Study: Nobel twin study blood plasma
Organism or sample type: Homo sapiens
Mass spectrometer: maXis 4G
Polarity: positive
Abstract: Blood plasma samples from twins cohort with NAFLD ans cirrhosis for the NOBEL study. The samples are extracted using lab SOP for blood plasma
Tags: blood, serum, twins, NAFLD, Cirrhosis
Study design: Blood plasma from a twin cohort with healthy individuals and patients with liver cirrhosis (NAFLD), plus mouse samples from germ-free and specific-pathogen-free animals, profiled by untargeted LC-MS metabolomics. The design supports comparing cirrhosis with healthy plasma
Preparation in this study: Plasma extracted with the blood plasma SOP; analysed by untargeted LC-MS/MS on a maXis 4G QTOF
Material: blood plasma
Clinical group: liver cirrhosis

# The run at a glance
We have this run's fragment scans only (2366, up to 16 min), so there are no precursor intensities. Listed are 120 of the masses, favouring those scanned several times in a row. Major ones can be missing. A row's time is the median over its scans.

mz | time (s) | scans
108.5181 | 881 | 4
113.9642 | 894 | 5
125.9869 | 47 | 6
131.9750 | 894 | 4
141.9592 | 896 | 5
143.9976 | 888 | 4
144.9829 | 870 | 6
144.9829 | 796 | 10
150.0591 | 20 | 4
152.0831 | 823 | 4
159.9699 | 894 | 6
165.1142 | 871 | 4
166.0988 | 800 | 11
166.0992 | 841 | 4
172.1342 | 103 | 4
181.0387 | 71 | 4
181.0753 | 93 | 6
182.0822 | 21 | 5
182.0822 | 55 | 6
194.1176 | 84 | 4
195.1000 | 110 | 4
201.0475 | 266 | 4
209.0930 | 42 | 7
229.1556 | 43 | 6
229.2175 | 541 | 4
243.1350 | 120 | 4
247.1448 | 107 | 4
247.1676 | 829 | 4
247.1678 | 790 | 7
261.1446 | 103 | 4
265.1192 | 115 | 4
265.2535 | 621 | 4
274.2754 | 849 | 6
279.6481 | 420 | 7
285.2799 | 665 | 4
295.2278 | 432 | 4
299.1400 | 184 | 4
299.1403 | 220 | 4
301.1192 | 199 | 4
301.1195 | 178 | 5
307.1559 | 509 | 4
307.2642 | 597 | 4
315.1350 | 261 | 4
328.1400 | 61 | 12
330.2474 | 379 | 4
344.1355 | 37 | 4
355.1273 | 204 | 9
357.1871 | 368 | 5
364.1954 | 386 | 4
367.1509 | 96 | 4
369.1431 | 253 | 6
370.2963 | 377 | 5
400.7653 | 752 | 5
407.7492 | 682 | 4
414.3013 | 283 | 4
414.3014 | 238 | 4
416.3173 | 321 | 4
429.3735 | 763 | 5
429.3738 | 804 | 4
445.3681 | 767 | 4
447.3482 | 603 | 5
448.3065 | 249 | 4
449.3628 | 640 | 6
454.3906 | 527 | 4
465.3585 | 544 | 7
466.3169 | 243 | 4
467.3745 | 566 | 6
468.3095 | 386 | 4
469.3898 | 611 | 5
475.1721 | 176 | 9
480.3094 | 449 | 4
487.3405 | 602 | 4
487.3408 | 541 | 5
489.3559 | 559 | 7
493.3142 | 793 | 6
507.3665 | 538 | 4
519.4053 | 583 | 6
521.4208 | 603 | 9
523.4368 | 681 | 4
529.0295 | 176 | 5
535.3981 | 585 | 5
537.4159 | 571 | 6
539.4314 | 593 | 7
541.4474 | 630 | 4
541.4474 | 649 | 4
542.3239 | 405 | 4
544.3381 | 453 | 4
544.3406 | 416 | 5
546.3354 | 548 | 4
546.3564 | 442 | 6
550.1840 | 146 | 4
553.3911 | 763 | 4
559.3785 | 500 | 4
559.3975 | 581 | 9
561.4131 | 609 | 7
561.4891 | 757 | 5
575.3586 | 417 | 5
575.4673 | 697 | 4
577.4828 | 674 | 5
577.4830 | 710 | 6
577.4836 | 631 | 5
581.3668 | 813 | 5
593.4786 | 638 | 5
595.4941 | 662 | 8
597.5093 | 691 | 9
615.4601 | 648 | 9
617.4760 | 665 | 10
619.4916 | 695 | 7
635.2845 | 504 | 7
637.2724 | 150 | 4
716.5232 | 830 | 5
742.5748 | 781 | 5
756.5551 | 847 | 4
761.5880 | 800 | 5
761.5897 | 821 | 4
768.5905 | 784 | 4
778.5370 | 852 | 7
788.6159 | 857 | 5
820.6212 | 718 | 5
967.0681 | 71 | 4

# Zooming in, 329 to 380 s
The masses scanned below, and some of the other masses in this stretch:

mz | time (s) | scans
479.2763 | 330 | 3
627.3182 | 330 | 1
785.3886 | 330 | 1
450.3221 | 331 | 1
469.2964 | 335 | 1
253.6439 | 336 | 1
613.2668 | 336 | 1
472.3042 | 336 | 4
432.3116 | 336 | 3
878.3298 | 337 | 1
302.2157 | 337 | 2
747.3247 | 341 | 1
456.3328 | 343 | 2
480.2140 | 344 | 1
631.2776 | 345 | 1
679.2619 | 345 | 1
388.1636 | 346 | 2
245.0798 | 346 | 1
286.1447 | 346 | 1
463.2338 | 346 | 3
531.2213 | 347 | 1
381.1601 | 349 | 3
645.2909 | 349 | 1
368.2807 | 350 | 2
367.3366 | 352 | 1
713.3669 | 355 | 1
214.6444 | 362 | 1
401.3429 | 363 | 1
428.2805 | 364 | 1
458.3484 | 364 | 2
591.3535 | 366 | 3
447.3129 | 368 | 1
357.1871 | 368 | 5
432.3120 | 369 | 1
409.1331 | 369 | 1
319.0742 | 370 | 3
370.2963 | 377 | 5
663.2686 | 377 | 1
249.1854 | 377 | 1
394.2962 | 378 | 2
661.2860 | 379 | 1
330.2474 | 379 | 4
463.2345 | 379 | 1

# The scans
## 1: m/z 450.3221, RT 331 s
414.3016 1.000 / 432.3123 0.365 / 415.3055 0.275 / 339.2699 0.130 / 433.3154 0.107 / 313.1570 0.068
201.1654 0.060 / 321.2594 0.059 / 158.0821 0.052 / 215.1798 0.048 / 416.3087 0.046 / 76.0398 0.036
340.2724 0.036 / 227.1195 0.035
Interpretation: Putatively Glycoursodeoxycholic acid (C26H43NO5, [M+H]+): C12(C)CCC3C(C(O)CC4CC(O)CCC43C)C1CCC2C(C)CCC(=O)NCC(=O)O No standard was run, so an isomer is possible. Compound class: Lipids and lipid-like molecules > Steroids and steroid derivatives.
Assigned peaks:
432.3123: C26H42NO4+
414.3016: C26H40NO3+
339.2699: C24H35O+
321.2594: C24H33+
215.1798: C16H23+
201.1654: C15H21+
158.0821: C7H12NO3+

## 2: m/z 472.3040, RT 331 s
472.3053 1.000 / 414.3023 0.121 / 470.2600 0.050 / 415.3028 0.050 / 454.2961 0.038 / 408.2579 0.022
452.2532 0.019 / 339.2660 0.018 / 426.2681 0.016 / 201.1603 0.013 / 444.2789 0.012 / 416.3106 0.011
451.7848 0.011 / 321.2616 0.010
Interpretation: Elutes with scan 1, and together they fit one molecule, C26H43NO5, as [M+H]+ there and [M+Na]+ here. The ion is then C26H43NNaO5+.

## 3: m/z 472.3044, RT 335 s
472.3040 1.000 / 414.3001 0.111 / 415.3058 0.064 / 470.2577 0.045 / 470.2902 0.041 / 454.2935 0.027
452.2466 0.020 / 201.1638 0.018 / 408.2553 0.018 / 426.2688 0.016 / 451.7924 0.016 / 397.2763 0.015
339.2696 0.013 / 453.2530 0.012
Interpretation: Elutes with scan 1, and together they fit one molecule, C26H43NO5, as [M+H]+ there and [M+Na]+ here. So this ion is probably C26H43NNaO5+.
Assigned peaks:
472.3040: precursor
454.2935: C26H41NNaO4+
415.3058: C24H42NNaO3+•
397.2763: C26H37O3+
201.1638: C15H21+
Candidates for C26H43NO5 [M+Na]+, with the chance of each:
Glycohyodeoxycholic acid, CC(CCC(=O)NCC(=O)O)C1CCC2C3CC(O)C4CC(O)CCC4(C)C3CCC12C, p=19%
something else, p=81%

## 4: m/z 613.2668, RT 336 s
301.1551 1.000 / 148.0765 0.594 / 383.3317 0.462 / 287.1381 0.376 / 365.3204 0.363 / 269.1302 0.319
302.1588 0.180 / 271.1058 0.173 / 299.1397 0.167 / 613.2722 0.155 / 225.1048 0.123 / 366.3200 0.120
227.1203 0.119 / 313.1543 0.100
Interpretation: Best ion formula, uncertain: C34H37N4O7+. (p = 0.57).
Assigned peaks:
613.2722: precursor
301.1551: C17H21N2O3+
299.1397: C17H19N2O3+
271.1058: C10H15N4O5+
269.1302: C16H17N2O2+
227.1203: C14H15N2O+
225.1048: C14H13N2O+
148.0765: C9H10NO+

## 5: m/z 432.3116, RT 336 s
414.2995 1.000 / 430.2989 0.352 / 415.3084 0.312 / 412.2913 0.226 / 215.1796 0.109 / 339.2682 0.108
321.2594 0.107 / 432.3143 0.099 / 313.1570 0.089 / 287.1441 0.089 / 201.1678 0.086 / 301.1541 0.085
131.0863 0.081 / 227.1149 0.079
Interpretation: Ion formula C26H42NO4+; adduct and structure open.

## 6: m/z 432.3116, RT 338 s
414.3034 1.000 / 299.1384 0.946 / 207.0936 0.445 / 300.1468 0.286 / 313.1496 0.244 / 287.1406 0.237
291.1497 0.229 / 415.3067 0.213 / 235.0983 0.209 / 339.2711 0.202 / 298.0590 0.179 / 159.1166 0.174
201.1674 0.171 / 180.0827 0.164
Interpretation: Ion formula C26H42NO4+; adduct and structure open.

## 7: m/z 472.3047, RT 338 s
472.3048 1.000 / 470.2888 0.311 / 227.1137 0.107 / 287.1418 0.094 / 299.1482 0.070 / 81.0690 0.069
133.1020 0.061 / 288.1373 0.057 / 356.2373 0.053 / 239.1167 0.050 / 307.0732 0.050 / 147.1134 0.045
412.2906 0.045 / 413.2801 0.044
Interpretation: Appears at about the same time as scan 1, and the two masses fit one molecule, C26H43NO5, as [M+H]+ there and [M+Na]+ here. That would make the ion C26H43NNaO5+.

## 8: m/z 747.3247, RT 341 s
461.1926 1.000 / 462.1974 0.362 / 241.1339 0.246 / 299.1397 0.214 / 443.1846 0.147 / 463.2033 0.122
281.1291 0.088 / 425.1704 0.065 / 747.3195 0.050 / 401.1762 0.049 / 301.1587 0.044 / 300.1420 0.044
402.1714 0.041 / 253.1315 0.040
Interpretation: [M+H]+ of C39H46N4O11; a weak lead is C=CC1=C(C)C(=Cc2[nH]c(Cc3[nH]c(C=C4NC(=O)C(C)=C4C=C)c(C)c3CCC(=O)OCC3OC(O)C(O)C(O)C3O)c(CCC(=O)O)c2C)NC1=O or something close to it. (p = 0.52).
Assigned peaks:
747.3195: precursor
443.1846: C23H27N2O7+
299.1397: C17H19N2O3+
281.1291: C17H17N2O2+
253.1315: C11H17N4O3+
241.1339: C15H17N2O+
Candidates for C39H46N4O11 [M+H]+, with the chance of each:
C=CC1=C(C)C(=Cc2[nH]c(Cc3[nH]c(C=C4NC(=O)C(C)=C4C=C)c(C)c3CCC(=O)OCC3OC(O)C(O)C(O)C3O)c(CCC(=O)O)c2C)NC1=O, p=8%
C=CC1=C(C)C(=Cc2[nH]c(Cc3[nH]c(C=C4NC(=O)C(C)=C4C=C)c(C)c3CCC(=O)O)c(CCC(=O)OC3OC(CO)C(O)C(O)C3O)c2C)NC1=O, p=8%
C=CC1=C(C)C(=Cc2[nH]c(Cc3[nH]c(C=C4NC(=O)C(C)=C4C=C)c(C)c3CCC(=O)O)c(CCC(=O)OC3C(O)OC(CO)C(O)C3O)c2C)NC1=O (in silico), p=3%
something else, p=81%

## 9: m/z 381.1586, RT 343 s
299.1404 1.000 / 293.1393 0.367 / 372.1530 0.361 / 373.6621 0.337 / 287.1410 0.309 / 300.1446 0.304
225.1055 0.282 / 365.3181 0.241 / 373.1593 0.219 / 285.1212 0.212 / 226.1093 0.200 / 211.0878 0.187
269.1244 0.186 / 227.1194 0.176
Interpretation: Formula: undetermined. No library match.

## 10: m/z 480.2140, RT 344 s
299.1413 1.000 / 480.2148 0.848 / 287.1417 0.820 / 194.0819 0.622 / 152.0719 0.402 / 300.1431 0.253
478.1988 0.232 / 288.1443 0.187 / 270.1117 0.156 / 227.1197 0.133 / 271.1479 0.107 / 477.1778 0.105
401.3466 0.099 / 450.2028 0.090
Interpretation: Likely formula C26H29N3O6 ([M+H]+, ion C26H30N3O6+). (p = 0.89). Likely class: Tetrapyrroles and derivatives.
Assigned peaks:
480.2148: precursor
450.2028: C25H28N3O5+
299.1413: C17H19N2O3+
287.1417: C16H19N2O3+
271.1479: C21H19+
270.1117: C13H18O6+•
227.1197: C14H15N2O+
194.0819: C10H12NO3+
152.0719: C8H10NO2+
Candidates for C26H29N3O6 [M+H]+, with the chance of each:
C=CC1=C(C)C(=Cc2[nH]c(Cc3[nH]c(C=O)c(C)c3CCC(=O)O)c(CCC(=O)O)c2C)NC1=O, p=14%
C=CC1=C(C)C(=O)NC1=Cc1[nH]c(Cc2[nH]c(C=O)c(C)c2CCC(=O)O)c(CCC(=O)O)c1C, p=14%
something else, p=72%

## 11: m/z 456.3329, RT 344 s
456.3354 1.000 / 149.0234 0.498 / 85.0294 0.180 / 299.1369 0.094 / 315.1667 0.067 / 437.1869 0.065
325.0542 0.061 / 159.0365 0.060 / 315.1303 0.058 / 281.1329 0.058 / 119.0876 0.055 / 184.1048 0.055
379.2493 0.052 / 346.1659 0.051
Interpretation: Best ion formula, uncertain: C25H46NO6+. (p = 0.61).
Assigned peaks:
456.3354: precursor
379.2493: C22H35O5+
149.0234: C8H5O3+
85.0294: C4H5O2+

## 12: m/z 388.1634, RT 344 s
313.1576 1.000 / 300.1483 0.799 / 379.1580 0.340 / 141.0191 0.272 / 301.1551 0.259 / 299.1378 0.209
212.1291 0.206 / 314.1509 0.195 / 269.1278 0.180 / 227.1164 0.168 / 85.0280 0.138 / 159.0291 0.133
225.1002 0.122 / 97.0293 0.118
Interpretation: Small ions: 97.0293 C5H5O2+, 85.0280 C4H5O2+. Formula: undetermined. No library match.

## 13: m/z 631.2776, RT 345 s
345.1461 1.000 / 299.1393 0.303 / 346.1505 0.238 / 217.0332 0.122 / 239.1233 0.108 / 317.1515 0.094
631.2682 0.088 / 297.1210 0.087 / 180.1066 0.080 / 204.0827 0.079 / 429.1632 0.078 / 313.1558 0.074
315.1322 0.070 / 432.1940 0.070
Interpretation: Best ion formula, uncertain: C34H39N4O8+. (p = 0.89).
Assigned peaks:
432.1940: C25H26N3O4+
345.1461: C18H21N2O5+
317.1515: C17H21N2O4+
315.1322: C12H19N4O6+
313.1558: C18H21N2O3+
299.1393: C17H19N2O3+
297.1210: C12H17N4O5+
217.0332: C6H7N3O6+•
204.0827: C15H10N+

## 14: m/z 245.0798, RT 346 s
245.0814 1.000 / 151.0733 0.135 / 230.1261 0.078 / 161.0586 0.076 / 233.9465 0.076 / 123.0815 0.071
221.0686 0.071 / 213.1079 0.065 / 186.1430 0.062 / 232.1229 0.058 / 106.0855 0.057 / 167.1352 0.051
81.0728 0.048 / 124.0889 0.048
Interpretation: Best ion formula, uncertain: C12H14NaO4+. A better scan would help confirm this.

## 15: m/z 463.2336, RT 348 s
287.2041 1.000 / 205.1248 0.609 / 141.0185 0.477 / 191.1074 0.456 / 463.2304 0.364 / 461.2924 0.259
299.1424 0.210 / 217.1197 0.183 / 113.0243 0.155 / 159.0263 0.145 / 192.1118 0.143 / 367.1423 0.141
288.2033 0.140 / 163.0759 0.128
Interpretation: Best ion formula, uncertain: C25H35O8+. A better scan would help confirm this.

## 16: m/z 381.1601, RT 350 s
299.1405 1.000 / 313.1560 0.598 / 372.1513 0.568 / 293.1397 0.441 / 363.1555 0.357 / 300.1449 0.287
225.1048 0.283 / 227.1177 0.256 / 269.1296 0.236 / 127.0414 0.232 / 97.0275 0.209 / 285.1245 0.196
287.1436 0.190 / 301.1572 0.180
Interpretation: Formula: undetermined. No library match.

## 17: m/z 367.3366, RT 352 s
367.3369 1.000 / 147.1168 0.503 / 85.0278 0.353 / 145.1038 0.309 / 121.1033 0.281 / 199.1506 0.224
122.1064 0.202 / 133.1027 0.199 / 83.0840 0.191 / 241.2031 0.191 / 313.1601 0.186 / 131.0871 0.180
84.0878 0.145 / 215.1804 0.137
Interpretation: Small ions: 147.1168 C11H15+, 133.1027 C10H13+, 131.0871 C10H11+. Formula: undetermined. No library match.

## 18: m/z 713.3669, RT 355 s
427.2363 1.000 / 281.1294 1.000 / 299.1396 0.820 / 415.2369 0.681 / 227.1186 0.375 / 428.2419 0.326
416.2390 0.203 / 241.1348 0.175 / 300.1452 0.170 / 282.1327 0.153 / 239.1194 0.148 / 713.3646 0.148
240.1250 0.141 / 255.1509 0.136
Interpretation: Best ion formula, uncertain: C39H49N6O7+. (p = 0.54).
Assigned peaks:
713.3646: precursor
427.2363: C23H31N4O4+
415.2369: C22H31N4O4+
299.1396: C17H19N2O3+
281.1294: C17H17N2O2+
255.1509: C16H19N2O+
241.1348: C15H17N2O+
239.1194: C15H15N2O+
227.1186: C14H15N2O+

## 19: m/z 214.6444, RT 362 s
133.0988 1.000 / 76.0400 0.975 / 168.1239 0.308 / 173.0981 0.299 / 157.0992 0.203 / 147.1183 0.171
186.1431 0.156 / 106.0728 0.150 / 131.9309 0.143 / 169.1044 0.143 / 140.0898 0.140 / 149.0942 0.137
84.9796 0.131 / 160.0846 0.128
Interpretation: Formula: undetermined. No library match.

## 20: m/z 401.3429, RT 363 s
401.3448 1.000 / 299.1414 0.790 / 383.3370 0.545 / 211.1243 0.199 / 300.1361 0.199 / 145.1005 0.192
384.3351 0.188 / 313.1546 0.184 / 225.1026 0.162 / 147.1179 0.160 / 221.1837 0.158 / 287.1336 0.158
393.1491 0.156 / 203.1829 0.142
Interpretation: Best ion formula, uncertain: C27H45O2+. Much of the strong signal is not assigned to this ion.

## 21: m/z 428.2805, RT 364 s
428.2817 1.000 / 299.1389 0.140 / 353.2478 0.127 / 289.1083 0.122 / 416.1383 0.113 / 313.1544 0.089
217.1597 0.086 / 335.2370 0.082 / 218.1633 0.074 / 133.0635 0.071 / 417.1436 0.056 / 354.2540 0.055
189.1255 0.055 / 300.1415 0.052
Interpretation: Best ion formula, uncertain: C26H38NO4+. A better scan would help confirm this.

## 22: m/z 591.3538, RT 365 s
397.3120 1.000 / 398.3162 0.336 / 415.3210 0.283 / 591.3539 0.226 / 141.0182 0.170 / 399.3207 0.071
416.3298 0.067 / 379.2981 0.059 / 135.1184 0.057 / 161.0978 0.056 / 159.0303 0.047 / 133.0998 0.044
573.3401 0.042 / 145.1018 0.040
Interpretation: Best ion formula, uncertain: C33H51O9+. (p = 0.72). Likely class: Steroids and steroid derivatives.
Assigned peaks:
591.3539: precursor
415.3210: C27H43O3+
397.3120: C27H41O2+
161.0978: C11H13O+
159.0303: C6H7O5+
145.1018: C11H13+
141.0182: C6H5O4+
135.1184: C10H15+

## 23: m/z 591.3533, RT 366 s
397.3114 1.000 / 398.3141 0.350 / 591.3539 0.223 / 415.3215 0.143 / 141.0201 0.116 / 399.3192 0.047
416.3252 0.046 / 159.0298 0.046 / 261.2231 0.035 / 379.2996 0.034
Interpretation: Best ion formula, uncertain: C33H51O9+. (p = 0.72). Likely class: Steroids and steroid derivatives.
Assigned peaks:
591.3539: precursor
415.3215: C27H43O3+
397.3114: C27H41O2+
159.0298: C6H7O5+

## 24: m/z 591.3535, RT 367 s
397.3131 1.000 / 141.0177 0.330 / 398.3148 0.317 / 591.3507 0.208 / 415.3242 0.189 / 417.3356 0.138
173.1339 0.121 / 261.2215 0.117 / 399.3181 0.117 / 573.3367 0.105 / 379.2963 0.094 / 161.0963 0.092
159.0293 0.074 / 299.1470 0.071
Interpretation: Best ion formula, uncertain: C33H51O9+. (p = 0.72). Likely class: Steroids and steroid derivatives.
Assigned peaks:
591.3507: precursor
415.3242: C27H43O3+
397.3131: C27H41O2+
261.2215: C18H29O+
173.1339: C13H17+
161.0963: C11H13O+
159.0293: C6H7O5+

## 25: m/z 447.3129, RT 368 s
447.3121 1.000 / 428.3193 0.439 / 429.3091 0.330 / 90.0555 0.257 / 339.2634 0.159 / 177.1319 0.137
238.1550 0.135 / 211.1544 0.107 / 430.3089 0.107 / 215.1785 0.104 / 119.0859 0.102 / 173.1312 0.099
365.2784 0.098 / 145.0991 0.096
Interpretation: Best ion formula, uncertain: C27H43O5+.

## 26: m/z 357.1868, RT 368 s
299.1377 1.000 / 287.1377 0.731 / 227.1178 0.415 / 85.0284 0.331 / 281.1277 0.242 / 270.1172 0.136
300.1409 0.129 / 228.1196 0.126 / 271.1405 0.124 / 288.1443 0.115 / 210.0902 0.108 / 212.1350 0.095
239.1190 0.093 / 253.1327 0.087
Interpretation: Small ions: 85.0284 C4H5O2+. Formula: undetermined. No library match.

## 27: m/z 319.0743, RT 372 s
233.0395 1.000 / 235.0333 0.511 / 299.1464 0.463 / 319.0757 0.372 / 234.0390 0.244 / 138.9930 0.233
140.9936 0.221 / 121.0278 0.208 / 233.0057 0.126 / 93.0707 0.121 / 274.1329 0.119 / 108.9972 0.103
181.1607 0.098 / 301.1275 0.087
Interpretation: Ion formula C17H16ClO4+; adduct and structure open. Much of the strong signal is not assigned to this ion.

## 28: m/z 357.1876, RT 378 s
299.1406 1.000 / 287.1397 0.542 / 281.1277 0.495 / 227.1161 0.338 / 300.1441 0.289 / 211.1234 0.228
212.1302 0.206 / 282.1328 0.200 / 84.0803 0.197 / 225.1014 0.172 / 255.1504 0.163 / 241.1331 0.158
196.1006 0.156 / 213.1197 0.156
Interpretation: Small ions: 84.0803 C5H10N+. Formula: undetermined. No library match.

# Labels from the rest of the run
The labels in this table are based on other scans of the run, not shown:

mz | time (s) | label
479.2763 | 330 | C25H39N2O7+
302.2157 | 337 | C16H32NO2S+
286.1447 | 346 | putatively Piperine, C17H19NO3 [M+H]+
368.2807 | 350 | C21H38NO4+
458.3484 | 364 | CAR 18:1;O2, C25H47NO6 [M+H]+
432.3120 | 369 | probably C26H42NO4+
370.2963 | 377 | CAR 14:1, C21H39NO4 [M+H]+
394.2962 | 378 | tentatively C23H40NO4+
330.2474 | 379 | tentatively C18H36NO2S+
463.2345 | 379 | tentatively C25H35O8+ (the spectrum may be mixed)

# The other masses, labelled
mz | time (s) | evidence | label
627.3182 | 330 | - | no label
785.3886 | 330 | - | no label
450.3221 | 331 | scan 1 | putatively Glycoursodeoxycholic acid, C26H43NO5 [M+H]+
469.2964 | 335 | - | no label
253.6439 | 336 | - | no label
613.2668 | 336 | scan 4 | tentatively C34H37N4O7+
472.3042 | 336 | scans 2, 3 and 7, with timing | probably [M+Na]+ of the molecule that gives 450.3221 (putatively Glycoursodeoxycholic acid)
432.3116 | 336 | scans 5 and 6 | probably C26H42NO4+
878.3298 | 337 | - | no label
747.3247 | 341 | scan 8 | tentatively C=CC1=C(C)C(=Cc2[nH]c(Cc3[nH]c(C=C4NC(=O)C(C)=C4C=C)c(C)c3CCC(=O)OCC3OC(O)C(O)C(O)C3O)c(CCC(=O)O)c2C)NC1=O or an isomer, C39H46N4O11 [M+H]+
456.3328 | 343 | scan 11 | tentatively C25H46NO6+
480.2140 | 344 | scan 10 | probably C26H29N3O6 [M+H]+
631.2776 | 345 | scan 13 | tentatively C34H39N4O8+
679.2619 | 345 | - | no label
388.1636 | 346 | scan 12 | no label
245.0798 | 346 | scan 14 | tentatively C12H14NaO4+
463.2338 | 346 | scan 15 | tentatively C25H35O8+
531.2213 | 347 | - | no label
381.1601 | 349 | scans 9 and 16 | no label
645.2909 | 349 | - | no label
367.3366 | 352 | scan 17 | no label
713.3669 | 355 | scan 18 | tentatively C39H49N6O7+
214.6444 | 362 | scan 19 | no label
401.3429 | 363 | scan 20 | tentatively C27H45O2+ (the spectrum may be mixed)
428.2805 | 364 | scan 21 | tentatively C26H38NO4+
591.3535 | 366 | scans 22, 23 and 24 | tentatively C33H51O9+
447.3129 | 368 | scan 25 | tentatively C27H43O5+
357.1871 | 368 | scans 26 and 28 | no label
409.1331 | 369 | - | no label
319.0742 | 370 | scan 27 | probably C17H16ClO4+ (the spectrum may be mixed)
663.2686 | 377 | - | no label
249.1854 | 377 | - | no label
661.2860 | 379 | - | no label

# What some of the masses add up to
- At 331 s, 2 masses probably come from one molecule, putatively Glycoursodeoxycholic acid (C26H43NO5): 450.3221 [M+H]+ and 472.3042 [M+Na]+.